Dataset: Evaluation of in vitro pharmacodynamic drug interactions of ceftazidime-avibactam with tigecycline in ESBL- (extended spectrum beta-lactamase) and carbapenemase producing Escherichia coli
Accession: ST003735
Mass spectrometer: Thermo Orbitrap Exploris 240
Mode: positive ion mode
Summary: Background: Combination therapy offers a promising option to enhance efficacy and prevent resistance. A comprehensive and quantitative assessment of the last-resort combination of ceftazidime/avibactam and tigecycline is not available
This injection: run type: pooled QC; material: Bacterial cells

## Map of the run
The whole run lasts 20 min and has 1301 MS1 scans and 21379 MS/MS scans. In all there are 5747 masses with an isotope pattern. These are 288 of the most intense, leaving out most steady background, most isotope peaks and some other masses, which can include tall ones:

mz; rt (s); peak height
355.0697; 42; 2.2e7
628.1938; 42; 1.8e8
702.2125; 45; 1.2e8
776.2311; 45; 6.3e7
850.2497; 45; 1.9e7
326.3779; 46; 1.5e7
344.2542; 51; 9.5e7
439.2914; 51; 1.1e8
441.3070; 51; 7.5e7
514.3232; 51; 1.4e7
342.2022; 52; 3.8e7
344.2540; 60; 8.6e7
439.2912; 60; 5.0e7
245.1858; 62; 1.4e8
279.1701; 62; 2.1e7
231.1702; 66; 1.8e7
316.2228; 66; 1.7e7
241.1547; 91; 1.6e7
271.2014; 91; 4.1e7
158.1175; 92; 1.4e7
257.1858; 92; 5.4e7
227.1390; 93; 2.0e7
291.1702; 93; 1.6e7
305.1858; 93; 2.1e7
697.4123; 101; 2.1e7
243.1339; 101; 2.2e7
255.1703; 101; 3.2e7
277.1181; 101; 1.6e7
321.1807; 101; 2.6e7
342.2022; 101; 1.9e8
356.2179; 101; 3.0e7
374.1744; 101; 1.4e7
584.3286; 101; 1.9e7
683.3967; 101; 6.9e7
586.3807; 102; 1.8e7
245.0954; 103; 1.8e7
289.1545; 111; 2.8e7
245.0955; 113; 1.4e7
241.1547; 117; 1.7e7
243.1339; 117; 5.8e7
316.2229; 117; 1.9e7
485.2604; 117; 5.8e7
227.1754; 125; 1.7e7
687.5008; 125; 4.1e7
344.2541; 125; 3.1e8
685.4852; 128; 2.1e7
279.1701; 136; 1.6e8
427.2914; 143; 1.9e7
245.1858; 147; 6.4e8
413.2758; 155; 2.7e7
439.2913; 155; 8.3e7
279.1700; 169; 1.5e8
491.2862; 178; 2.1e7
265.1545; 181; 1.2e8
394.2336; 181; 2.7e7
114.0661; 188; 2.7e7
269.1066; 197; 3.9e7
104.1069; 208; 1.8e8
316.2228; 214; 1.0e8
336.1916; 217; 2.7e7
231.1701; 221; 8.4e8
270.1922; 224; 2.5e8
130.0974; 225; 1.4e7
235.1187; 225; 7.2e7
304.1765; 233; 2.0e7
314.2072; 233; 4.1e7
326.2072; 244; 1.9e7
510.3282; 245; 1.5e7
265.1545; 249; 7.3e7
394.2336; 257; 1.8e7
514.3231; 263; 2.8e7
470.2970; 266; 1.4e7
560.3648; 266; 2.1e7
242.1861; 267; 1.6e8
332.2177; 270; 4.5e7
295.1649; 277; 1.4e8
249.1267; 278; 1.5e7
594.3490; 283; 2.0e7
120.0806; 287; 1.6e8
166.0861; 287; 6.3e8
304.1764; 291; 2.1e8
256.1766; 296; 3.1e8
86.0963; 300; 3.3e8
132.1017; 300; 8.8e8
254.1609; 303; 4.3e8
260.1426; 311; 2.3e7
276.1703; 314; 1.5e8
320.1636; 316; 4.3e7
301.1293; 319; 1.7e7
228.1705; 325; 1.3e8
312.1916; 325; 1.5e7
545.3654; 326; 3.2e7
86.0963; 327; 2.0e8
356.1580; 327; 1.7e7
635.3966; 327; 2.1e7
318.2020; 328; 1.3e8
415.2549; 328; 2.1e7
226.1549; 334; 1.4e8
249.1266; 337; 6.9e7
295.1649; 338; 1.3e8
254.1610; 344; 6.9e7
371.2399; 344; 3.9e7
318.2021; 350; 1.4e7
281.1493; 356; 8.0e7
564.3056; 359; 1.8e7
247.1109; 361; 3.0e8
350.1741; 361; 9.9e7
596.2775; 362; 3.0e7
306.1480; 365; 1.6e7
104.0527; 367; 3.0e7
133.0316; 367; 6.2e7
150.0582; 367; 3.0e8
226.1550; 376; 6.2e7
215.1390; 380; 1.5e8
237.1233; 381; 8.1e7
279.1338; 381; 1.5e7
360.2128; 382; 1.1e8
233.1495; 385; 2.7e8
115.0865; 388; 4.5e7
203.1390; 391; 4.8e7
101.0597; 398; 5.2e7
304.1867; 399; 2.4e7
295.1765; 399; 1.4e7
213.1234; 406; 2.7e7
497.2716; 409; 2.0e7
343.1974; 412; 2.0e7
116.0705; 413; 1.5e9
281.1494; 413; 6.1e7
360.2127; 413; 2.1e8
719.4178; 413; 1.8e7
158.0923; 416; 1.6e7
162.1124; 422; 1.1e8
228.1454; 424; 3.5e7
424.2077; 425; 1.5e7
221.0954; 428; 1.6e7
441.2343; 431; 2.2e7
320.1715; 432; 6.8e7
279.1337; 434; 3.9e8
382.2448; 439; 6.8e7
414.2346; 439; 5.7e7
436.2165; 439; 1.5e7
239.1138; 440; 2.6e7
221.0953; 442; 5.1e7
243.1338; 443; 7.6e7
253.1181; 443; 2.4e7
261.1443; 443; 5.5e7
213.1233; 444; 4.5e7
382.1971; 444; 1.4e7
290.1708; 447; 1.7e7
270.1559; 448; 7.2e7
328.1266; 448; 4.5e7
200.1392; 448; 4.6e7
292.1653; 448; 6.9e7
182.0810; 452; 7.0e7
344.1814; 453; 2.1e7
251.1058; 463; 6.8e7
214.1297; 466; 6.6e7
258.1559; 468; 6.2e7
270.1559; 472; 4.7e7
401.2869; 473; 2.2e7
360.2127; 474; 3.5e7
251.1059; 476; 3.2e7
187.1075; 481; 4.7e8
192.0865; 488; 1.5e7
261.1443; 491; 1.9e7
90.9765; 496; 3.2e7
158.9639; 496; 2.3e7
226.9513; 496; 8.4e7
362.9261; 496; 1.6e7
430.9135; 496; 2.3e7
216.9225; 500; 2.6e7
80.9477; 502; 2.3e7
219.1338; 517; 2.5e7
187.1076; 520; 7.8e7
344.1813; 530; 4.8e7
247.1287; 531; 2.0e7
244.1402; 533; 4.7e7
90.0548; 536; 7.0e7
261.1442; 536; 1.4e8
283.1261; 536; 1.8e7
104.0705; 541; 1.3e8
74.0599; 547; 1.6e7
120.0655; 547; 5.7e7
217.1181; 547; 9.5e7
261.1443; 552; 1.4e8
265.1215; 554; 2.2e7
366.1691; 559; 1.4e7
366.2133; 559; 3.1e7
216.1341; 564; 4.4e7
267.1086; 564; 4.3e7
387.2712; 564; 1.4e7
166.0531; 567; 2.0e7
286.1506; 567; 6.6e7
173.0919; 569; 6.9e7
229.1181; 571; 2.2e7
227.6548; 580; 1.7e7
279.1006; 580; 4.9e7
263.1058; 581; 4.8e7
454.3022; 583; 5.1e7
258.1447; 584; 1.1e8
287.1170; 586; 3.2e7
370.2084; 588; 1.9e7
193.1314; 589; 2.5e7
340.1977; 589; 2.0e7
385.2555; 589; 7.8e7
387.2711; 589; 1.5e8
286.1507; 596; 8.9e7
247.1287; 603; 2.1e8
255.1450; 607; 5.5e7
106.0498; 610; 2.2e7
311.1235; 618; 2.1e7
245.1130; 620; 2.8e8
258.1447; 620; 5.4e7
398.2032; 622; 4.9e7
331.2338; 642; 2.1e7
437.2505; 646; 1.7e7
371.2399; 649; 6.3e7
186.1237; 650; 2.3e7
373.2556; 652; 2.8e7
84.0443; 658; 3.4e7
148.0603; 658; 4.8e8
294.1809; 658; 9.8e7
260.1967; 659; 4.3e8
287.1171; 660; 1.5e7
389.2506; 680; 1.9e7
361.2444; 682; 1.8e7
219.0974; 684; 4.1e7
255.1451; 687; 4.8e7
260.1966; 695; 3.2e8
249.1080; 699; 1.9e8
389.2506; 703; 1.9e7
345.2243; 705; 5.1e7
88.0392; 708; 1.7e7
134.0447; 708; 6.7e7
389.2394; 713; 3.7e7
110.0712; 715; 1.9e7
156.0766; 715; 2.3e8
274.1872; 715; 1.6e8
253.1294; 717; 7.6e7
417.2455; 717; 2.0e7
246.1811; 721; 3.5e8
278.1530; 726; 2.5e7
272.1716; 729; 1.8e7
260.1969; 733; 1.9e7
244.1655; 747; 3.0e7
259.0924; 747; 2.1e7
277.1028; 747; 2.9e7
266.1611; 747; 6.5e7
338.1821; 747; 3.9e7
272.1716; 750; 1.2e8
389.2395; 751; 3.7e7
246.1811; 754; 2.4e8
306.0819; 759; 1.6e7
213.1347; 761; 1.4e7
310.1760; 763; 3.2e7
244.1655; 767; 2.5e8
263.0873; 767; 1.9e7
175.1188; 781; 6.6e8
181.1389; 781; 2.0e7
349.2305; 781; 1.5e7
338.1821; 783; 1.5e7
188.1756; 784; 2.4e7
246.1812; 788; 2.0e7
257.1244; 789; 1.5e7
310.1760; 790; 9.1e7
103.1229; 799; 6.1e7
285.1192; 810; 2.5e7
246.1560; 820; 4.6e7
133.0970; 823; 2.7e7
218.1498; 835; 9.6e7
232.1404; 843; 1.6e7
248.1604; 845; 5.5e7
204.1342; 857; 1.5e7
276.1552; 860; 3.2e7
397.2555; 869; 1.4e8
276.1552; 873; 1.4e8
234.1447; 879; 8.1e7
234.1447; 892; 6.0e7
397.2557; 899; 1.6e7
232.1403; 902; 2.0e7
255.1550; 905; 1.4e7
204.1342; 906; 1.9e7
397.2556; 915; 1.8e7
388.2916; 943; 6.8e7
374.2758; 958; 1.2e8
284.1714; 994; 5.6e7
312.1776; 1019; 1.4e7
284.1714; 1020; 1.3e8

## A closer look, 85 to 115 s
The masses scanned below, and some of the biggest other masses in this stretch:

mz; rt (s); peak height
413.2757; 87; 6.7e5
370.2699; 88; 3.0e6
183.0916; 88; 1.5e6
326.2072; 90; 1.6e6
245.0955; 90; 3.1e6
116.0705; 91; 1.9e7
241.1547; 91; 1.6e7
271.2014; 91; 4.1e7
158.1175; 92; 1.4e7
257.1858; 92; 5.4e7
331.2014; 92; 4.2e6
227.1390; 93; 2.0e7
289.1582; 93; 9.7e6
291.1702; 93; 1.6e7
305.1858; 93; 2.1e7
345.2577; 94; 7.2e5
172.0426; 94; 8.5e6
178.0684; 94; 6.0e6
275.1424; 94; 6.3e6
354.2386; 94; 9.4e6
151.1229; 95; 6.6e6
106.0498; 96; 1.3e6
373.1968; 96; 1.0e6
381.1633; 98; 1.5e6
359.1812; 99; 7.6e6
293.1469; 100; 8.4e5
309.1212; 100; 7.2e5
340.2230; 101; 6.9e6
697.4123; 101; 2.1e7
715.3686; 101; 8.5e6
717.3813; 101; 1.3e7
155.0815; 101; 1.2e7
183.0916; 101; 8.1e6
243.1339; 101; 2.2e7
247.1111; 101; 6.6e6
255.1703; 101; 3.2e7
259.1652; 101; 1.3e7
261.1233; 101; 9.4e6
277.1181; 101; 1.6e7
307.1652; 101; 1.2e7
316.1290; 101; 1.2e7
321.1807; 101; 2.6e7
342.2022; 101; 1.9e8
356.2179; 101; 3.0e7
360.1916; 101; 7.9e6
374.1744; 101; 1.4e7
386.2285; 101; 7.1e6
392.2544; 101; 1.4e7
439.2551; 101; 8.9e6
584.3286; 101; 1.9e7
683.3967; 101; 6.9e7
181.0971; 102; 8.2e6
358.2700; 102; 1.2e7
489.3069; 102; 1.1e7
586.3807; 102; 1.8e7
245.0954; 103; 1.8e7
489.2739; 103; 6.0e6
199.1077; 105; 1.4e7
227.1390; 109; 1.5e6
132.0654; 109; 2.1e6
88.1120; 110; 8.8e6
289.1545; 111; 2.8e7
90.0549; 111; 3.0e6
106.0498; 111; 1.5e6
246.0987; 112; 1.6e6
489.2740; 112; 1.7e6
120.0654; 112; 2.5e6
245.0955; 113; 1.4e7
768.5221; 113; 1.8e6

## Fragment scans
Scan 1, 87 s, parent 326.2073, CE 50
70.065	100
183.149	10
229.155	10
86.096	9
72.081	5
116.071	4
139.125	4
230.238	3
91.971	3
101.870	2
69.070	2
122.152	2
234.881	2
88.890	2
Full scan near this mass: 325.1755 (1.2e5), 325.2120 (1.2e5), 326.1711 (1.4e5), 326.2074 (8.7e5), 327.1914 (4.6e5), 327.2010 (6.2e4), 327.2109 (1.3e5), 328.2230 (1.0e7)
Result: C16H28N3O4+; most likely C16H27N3O4 as [M+H]+. No structure assigned.
Assigned peaks: 70.065: C4H8N+; 72.081: C4H10N+; 86.096: C5H12N+; 116.071: C5H10NO2+; 183.149: C10H19N2O+ (loss of C6H9NO3); 229.155: C11H21N2O3+ (loss of C5H7NO)
Chance of each structure for C16H27N3O4 [M+H]+: 0.15 Pro-Ile-Pro, CCC(C)C(NC(=O)C1CCCN1)C(=O)N1CCCC1C(=O)O; 0.08 Ile-Pro-Pro, CCC(C)C(N)C(=O)N1CCCC1C(=O)N1CCCC1C(=O)O; 0.07 Pro-Leu-Pro, CC(C)CC(NC(=O)C1CCCN1)C(=O)N1CCCC1C(=O)O; 0.70 something else

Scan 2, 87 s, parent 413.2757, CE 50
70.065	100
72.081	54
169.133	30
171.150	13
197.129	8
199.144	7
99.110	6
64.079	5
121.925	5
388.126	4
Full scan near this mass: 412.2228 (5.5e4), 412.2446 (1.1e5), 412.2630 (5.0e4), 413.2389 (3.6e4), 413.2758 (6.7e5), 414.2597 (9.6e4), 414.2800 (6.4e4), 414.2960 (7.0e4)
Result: C20H37N4O5+; most likely C20H36N4O5 as [M+H]+. No structure assigned. Class: Polypeptides.
Assigned peaks: 70.065: C4H8N+; 72.081: C4H10N+; 169.133: C9H17N2O+; 171.150: C9H19N2O+; 197.129: C10H17N2O2+; 199.144: C10H19N2O2+
Chance of each structure for C20H36N4O5 [M+H]+: 0.20 CC(C)C(NC(=O)C(NC(=O)C(NC(=O)C1CCCN1)C(C)C)C(C)C)C(=O)O (in silico); 0.80 something else

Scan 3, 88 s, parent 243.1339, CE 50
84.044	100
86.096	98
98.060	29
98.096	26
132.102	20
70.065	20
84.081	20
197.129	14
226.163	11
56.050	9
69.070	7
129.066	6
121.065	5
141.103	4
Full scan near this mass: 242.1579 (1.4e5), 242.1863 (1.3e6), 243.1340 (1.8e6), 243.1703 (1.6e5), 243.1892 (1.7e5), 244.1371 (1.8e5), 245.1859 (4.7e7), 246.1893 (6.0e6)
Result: Composition C11H19N2O4+; not identified further. Class: Carboxylic acids and derivatives.
Assigned peaks: 56.050: C3H6N+ (loss of C8H13NO4); 69.070: C5H9+ (loss of C6H10N2O4); 70.065: C4H8N+ (loss of C7H11NO4); 84.044: C4H6NO+ (loss of C7H13NO3); 84.081: C5H10N+ (loss of C6H9NO4); 86.096: C5H12N+ (loss of C6H7NO4); 98.060: C5H8NO+ (loss of C6H11NO3); 98.096: C6H12N+ (loss of C5H7NO4); 121.065: C8H9O+ (loss of C3H10N2O3); 129.066: C5H9N2O2+ (loss of C6H10O2); 132.102: C6H14NO2+ (loss of C5H5NO2); 141.103: C7H13N2O+ (loss of C4H6O3); 197.129: C10H17N2O2+ (loss of CH2O2)

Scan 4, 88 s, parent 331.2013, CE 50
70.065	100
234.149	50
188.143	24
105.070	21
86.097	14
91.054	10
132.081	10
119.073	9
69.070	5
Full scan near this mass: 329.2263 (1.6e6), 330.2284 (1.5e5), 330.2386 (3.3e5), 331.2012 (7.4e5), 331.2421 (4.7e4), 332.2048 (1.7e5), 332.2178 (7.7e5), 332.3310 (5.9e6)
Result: Composition C19H27N2O3+; not identified further. Class: Carboxylic acids and derivatives.
Assigned peaks: 69.070: C5H9+; 70.065: C4H8N+; 86.097: C5H12N+; 91.054: C7H7+; 105.070: C8H9+; 132.081: C9H10N+ (loss of C10H17NO3); 188.143: C13H18N+ (loss of C6H9NO3); 234.149: C14H20NO2+ (loss of C5H7NO)

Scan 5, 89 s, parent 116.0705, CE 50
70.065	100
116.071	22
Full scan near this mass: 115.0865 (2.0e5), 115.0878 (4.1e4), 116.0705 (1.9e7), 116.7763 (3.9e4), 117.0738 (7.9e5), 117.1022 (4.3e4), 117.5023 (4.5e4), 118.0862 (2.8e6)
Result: Best structure, with high confidence: Proline, O=C(O)C1CCCN1 (C5H9NO2, [M+H]+). Class: Carboxylic acids and derivatives. This scan alone may not settle the call.
Assigned peaks: 70.065: C4H8N+ pyrrolinium (proline/pyrrolidine immonium); 116.071: precursor
Chance of each structure for C5H9NO2 [M+H]+: 0.90 Proline, O=C(O)C1CCCN1; 0.10 something else

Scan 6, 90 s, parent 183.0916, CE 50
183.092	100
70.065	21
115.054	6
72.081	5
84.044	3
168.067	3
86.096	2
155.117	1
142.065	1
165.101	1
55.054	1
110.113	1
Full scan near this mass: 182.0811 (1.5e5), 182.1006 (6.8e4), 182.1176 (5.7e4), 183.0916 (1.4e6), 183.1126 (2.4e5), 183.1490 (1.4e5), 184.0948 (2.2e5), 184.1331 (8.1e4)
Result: Composition C12H11N2+; not identified further.

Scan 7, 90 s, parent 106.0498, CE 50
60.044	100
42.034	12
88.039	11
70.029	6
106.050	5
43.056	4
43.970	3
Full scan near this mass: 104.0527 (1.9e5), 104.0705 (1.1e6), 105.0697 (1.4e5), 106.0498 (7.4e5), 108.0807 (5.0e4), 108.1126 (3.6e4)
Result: [M+H]+ of C3H7NO3; a weak lead is SERINE, NC(CO)C(=O)O or something close to it. Class: Carboxylic acids and derivatives.
Assigned peaks: 42.034: C2H4N+ (loss of CH2O2 + H2O); 60.044: C2H6NO+ (loss of CH2O2); 70.029: C3H4NO+ (loss of 2 H2O); 88.039: C3H6NO2+ (loss of H2O); 106.050: precursor
Chance of each structure for C3H7NO3 [M+H]+: 0.42 SERINE, NC(CO)C(=O)O; 0.58 something else

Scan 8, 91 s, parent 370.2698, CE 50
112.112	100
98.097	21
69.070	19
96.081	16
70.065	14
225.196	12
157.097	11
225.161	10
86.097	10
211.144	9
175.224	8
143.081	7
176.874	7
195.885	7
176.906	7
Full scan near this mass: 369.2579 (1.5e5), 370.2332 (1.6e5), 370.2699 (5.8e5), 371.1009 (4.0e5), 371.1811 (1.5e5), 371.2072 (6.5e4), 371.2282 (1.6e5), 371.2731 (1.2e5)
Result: C19H36N3O4+; most likely C19H35N3O4 as [M+H]+. No structure assigned.
Assigned peaks: 69.070: C5H9+; 70.065: C4H8N+; 86.097: C5H12N+; 96.081: C6H10N+; 98.097: C6H12N+; 112.112: C7H14N+; 143.081: C6H11N2O2+; 157.097: C7H13N2O2+; 211.144: C11H19N2O2+ (loss of C8H17NO2); 225.196: C13H25N2O+ (loss of C6H11NO3)

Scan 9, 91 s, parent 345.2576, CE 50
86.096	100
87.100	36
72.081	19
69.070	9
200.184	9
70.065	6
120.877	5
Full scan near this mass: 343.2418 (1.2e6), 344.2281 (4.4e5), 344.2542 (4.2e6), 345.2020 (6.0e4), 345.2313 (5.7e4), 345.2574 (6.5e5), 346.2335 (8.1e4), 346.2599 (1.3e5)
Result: [M+H]+ of C17H33N3O4; a weak lead is Leu-Ile-Val, CCC(C)C(NC(=O)C(N)CC(C)C)C(=O)NC(C(=O)O)C(C)C or something close to it. The selected precursor is its M+1 isotope peak.

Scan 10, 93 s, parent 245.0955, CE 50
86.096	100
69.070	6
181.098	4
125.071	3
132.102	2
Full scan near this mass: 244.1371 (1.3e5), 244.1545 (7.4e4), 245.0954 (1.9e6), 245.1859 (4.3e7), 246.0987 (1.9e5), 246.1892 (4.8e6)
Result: C10H17N2O3S+; most likely C10H16N2O3S as [M+H]+. No structure assigned. Class: Carboxylic acids and derivatives. The spectrum may be mixed.
Assigned peaks: 69.070: C5H9+ (loss of C5H8N2O3S); 86.096: C5H12N+ (loss of C5H5NO3S); 181.098: C9H13N2O2+ (loss of CH4OS)
Chance of each structure for C10H16N2O3S [M+H]+: 0.15 Cyclo(L-Pro-OMet), C[S+]([O-])CCC1NC(=O)C2CCCN2C1=O; 0.85 something else

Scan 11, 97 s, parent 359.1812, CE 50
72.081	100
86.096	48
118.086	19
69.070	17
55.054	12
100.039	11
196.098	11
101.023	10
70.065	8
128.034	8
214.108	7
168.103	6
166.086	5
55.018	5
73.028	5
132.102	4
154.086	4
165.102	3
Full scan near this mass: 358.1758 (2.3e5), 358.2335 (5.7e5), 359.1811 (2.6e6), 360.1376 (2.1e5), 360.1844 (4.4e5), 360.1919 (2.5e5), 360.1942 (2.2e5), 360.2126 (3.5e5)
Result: C16H27N2O7+; most likely C16H26N2O7 as [M+H]+. No structure assigned. Class: Carboxylic acids and derivatives.
Assigned peaks: 55.018: C3H3O+; 55.054: C4H7+; 69.070: C5H9+; 70.065: C4H8N+; 72.081: C4H10N+; 73.028: C3H5O2+; 86.096: C5H12N+; 100.039: C4H6NO2+; 101.023: C4H5O3+; 118.086: C5H12NO2+; 128.034: C5H6NO3+; 132.102: C6H14NO2+; 154.086: C8H12NO2+; 166.086: C9H12NO2+ (loss of C7H15NO5); 168.103: C9H14NO2+ (loss of C7H13NO5); 196.098: C10H14NO3+ (loss of C6H13NO4); 214.108: C10H16NO4+ (loss of C6H11NO3)
Chance of each structure for C16H26N2O7 [M+H]+: 0.22 CCC(C)C(NC(=O)C(=O)CCC(=O)O)C(=O)NC(C(=O)O)C(C)C (in silico); 0.78 something else

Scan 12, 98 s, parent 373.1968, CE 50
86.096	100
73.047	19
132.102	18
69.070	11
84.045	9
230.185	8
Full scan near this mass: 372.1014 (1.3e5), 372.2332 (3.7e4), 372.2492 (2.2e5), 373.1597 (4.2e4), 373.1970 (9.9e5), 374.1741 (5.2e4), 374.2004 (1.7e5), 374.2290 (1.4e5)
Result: C17H29N2O7+; most likely C17H28N2O7 as [M+H]+. No structure assigned. Class: Carboxylic acids and derivatives.
Assigned peaks: 69.070: C5H9+; 84.045: C4H6NO+; 86.096: C5H12N+; 132.102: C6H14NO2+

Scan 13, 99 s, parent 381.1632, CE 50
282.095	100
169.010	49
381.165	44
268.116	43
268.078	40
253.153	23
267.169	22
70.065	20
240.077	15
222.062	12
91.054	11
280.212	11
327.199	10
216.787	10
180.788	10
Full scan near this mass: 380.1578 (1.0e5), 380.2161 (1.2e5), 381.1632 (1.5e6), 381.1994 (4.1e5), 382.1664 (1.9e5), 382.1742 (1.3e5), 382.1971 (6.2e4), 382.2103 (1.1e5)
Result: Comes out with scan 11, and the two masses fit one molecule, C16H26N2O7, as [M+H]+ there and [M+Na]+ here. That would make the ion C16H26N2NaO7+.
Assigned peaks: 70.065: C4H8N+; 91.054: C7H7+; 169.010: C5H6NaO5+; 240.077: C15H12O3+•; 267.169: C14H23N2O3+ (loss of C2H3NaO4); 268.078: C10H15NNaO6+ (loss of C6H11NO); 268.116: C11H19NNaO5+ (loss of C5H7NO2); 282.095: C11H17NNaO6+ (loss of C5H9NO); 381.165: precursor
Chance of each structure for C16H26N2O7 [M+Na]+: 0.12 CC(C)CC(NC(=O)C(=O)CCC(=O)O)C(=O)NC(C(=O)O)C(C)C (in silico); 0.06 CCC(C)C(NC(=O)C(=O)CCC(=O)O)C(=O)NC(C(=O)O)C(C)C (in silico); 0.82 something else

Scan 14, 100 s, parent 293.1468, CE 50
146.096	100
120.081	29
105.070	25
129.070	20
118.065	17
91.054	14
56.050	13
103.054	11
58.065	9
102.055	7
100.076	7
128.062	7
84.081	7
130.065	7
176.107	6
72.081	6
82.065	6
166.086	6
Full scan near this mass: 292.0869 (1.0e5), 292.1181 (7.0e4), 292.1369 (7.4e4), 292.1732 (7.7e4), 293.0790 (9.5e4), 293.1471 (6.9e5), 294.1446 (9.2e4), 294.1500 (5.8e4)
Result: C13H22N2NaO4+; most likely C13H22N2O4 as [M+Na]+. No structure assigned. Class: Carboxylic acids and derivatives. Another ion of the same compound would help confirm this.
Assigned peaks: 56.050: C3H6N+; 58.065: C3H8N+; 72.081: C4H10N+; 82.065: C5H8N+; 84.081: C5H10N+; 91.054: C7H7+; 100.076: C5H10NO+ (loss of C8H12NNaO3); 102.055: C4H8NO2+ (loss of C9H14NNaO2); 103.054: C8H7+; 105.070: C8H9+ (loss of C5H13N2NaO4); 118.065: C8H8N+; 120.081: C8H10N+ (loss of C5H12NNaO4); 129.070: C10H9+; 130.065: C9H8N+; 146.096: C10H12N+; 166.086: C9H12NO2+ (loss of C4H10NNaO2); 176.107: C11H14NO+

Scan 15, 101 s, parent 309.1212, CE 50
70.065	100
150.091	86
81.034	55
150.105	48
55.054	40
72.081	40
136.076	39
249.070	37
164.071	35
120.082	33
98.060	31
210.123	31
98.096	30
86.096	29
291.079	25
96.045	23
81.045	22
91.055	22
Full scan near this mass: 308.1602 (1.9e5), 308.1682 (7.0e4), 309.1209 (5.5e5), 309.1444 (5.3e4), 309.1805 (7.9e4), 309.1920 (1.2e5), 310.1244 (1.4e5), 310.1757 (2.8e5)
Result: Elutes with scan 14, and together they fit one molecule, C13H22N2O4, as [M+Na]+ there and [M+K]+ here. The ion is then C13H22KN2O4+.
Assigned peaks: 55.054: C4H7+; 70.065: C4H8N+; 72.081: C4H10N+; 81.034: C5H5O+; 81.045: C4H5N2+; 86.096: C5H12N+; 91.055: C7H7+; 96.045: C5H6NO+; 98.060: C5H8NO+; 98.096: C6H12N+; 120.082: C8H10N+ (loss of C5H12KNO4); 136.076: C8H10NO+ (loss of C5H12KNO3); 150.091: C9H12NO+ (loss of C4H10KNO3); 150.105: C10H14O+•; 164.071: C9H10NO2+

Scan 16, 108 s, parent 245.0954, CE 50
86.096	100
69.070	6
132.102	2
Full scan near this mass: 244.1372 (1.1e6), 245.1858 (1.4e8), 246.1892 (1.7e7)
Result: C10H17N2O3S+; most likely C10H16N2O3S as [M+H]+. No structure assigned. Class: Carboxylic acids and derivatives. The spectrum may be mixed.
Assigned peaks: 69.070: C5H9+ (loss of C5H8N2O3S); 86.096: C5H12N+ (loss of C5H5NO3S)
Chance of each structure for C10H16N2O3S [M+H]+: 0.15 Cyclo(L-Pro-OMet), C[S+]([O-])CCC1NC(=O)C2CCCN2C1=O; 0.85 something else

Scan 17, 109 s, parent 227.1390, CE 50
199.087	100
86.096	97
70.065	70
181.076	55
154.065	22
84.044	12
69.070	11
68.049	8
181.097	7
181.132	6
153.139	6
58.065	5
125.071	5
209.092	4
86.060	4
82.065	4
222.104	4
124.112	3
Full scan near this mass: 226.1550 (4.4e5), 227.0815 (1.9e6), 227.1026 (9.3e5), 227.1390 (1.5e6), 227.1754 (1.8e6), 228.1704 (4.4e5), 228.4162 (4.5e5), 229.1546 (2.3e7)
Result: Best ion formula, uncertain: C11H19N2O3+. This scan alone may not settle the call. The spectrum may be mixed.
Assigned peaks: 58.065: C3H8N+ (loss of C8H11NO3); 68.049: C4H6N+ (loss of C7H13NO3); 69.070: C5H9+ (loss of C6H10N2O3); 70.065: C4H8N+ (loss of C7H11NO3); 82.065: C5H8N+ (loss of C6H11NO3); 84.044: C4H6NO+ (loss of C7H13NO2); 86.060: C4H8NO+ (loss of C7H11NO2); 86.096: C5H12N+ (loss of C6H7NO3); 125.071: C6H9N2O+ (loss of C5H10O2); 153.139: C9H17N2+ (loss of C2H2O3); 181.097: C9H13N2O2+ (loss of C2H6O)

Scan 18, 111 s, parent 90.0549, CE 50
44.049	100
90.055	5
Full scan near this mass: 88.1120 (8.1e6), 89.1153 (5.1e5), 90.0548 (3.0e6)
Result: C3H8NO2+; most likely C3H7NO2 as [M+H]+. No structure assigned.
Assigned peaks: 44.049: C2H6N+ (loss of CH2O2); 90.055: precursor
Chance of each structure for C3H7NO2 [M+H]+: 0.34 Alanine, CC(N)C(=O)O; 0.04 Sarcosine, CNCC(=O)O; 0.03 beta-Alanine, NCCC(=O)O; 0.59 something else

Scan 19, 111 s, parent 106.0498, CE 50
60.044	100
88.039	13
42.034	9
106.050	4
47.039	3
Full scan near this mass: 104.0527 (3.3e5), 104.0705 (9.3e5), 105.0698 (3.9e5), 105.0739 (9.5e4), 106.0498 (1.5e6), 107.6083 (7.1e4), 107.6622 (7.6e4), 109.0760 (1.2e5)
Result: [M+H]+ of C3H7NO3; a weak lead is SERINE, NC(CO)C(=O)O or something close to it. Class: Carboxylic acids and derivatives.
Assigned peaks: 42.034: C2H4N+ (loss of CH2O2 + H2O); 60.044: C2H6NO+ (loss of CH2O2); 88.039: C3H6NO2+ (loss of H2O); 106.050: precursor
Chance of each structure for C3H7NO3 [M+H]+: 0.42 SERINE, NC(CO)C(=O)O; 0.58 something else

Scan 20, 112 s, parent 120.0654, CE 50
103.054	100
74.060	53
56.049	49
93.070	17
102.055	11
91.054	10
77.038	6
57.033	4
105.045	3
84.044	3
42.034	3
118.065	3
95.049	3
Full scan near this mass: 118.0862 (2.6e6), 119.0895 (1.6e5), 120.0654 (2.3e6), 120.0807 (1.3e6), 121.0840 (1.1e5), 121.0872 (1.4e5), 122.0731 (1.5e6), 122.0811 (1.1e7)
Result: Composition C4H10NO3+; not identified further.

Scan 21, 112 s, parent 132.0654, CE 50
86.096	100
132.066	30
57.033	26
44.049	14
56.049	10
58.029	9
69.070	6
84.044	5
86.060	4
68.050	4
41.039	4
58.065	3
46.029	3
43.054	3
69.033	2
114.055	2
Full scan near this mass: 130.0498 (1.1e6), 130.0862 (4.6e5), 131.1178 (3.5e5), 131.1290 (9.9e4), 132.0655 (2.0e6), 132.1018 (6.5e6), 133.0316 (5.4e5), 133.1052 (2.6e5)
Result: Composition C5H10NO3+; not identified further. Much of the strong signal is not assigned to this ion. The spectrum may be mixed.

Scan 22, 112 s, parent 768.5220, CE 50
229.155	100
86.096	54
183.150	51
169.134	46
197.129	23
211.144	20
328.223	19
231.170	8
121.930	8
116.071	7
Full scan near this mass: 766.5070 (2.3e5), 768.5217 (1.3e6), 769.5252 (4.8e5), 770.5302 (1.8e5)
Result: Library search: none. No confident formula. Fragments with one fitting formula: 169.134 C9H17N2O+, 86.096 C5H12N+. Commonly read as 86.096 (leucine or isoleucine immonium), though other structures fit.

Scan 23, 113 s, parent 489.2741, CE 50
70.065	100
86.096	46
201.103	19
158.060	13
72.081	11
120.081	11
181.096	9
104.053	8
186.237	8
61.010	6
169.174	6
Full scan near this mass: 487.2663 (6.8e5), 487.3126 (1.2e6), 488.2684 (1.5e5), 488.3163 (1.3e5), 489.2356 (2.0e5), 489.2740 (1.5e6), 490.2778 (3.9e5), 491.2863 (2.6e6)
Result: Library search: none. No confident formula. Fragments with one fitting formula: 120.081 C8H10N+, 86.096 C5H12N+, 72.081 C4H10N+, 70.065 C4H8N+. Commonly read as 86.096 (leucine or isoleucine immonium), 70.065 (proline immonium), though other structures fit.

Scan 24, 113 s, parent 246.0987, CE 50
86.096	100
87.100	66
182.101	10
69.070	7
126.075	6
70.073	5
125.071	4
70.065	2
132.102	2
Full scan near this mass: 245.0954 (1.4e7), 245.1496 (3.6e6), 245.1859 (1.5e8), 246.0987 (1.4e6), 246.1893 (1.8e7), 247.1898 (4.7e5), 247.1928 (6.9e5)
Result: C10H17N2O3S+; most likely C10H16N2O3S as [M+H]+. No structure assigned. Class: Carboxylic acids and derivatives. The selected precursor is its M+1 isotope peak. The spectrum may be mixed.

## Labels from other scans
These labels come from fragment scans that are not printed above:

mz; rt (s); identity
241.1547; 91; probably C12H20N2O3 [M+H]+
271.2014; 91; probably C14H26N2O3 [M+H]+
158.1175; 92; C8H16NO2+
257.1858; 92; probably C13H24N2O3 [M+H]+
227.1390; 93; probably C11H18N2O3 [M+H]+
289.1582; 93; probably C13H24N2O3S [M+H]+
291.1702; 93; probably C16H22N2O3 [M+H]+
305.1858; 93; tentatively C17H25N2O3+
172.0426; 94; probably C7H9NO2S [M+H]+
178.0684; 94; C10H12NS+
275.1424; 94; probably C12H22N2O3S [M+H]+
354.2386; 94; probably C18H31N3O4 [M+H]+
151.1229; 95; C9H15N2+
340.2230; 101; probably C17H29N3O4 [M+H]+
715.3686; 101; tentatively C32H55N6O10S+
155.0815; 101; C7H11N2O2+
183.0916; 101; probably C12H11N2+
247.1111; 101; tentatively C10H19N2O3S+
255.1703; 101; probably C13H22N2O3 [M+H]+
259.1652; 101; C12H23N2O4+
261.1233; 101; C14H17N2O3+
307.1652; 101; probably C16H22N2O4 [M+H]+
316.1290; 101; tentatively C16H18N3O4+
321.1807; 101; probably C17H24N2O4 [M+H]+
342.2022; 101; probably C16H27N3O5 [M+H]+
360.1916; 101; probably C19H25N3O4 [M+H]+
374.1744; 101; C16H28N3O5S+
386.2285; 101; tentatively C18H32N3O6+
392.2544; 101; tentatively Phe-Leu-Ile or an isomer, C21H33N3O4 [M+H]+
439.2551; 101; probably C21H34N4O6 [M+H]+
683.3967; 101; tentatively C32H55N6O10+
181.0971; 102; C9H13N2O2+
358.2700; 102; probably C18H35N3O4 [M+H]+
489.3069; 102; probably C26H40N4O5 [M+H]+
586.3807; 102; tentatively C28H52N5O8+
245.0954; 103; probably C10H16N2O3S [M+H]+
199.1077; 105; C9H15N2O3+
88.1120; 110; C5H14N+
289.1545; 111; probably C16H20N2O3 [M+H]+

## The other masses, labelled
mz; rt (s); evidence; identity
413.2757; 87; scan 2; probably C20H36N4O5 [M+H]+
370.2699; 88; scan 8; probably C19H35N3O4 [M+H]+
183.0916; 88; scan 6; probably C12H11N2+
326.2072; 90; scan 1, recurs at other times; probably C16H27N3O4 [M+H]+ (perhaps background, or a peak's tail)
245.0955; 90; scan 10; probably C10H16N2O3S [M+H]+ (the spectrum may be mixed)
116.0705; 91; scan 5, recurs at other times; likely Proline, C5H9NO2 [M+H]+ (perhaps background, or a peak's tail)
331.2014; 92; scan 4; C19H27N2O3+
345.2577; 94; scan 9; perhaps an isotope peak of C17H34N3O4+
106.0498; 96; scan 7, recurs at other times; tentatively SERINE or an isomer, C3H7NO3 [M+H]+ (perhaps background, or a peak's tail)
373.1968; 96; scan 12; probably C17H28N2O7 [M+H]+
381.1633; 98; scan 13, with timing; probably [M+Na]+ of the molecule that gives 359.1812 (C16H26N2O7)
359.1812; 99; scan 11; probably C16H26N2O7 [M+H]+
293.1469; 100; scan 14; probably C13H22N2O4 [M+Na]+
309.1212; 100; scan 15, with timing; probably [M+K]+ of the molecule that gives 293.1469 (C13H22N2O4)
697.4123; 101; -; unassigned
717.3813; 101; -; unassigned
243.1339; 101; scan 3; C11H19N2O4+
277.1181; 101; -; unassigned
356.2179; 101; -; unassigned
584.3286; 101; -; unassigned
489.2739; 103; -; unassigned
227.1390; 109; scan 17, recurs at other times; tentatively C11H19N2O3+ (the spectrum may be mixed) (perhaps background, or a peak's tail)
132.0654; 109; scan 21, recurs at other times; probably C5H10NO3+ (the spectrum may be mixed) (perhaps background, or a peak's tail)
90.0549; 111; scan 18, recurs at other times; probably C3H7NO2 [M+H]+ (perhaps background, or a peak's tail)
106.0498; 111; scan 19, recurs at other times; tentatively SERINE or an isomer, C3H7NO3 [M+H]+ (perhaps background, or a peak's tail)
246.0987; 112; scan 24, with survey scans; probably an isotope peak of 245.0955
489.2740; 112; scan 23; unassigned
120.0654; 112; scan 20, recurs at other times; probably C4H10NO3+ (perhaps background, or a peak's tail)
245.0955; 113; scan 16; probably C10H16N2O3S [M+H]+ (the spectrum may be mixed)
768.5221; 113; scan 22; unassigned

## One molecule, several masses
- At 99 s, 2 masses probably come from one molecule, C16H26N2O7: 359.1812 [M+H]+ and 381.1633 [M+Na]+.
- At 100 s, 2 masses probably come from one molecule, C13H22N2O4: 293.1469 [M+Na]+ and 309.1212 [M+K]+.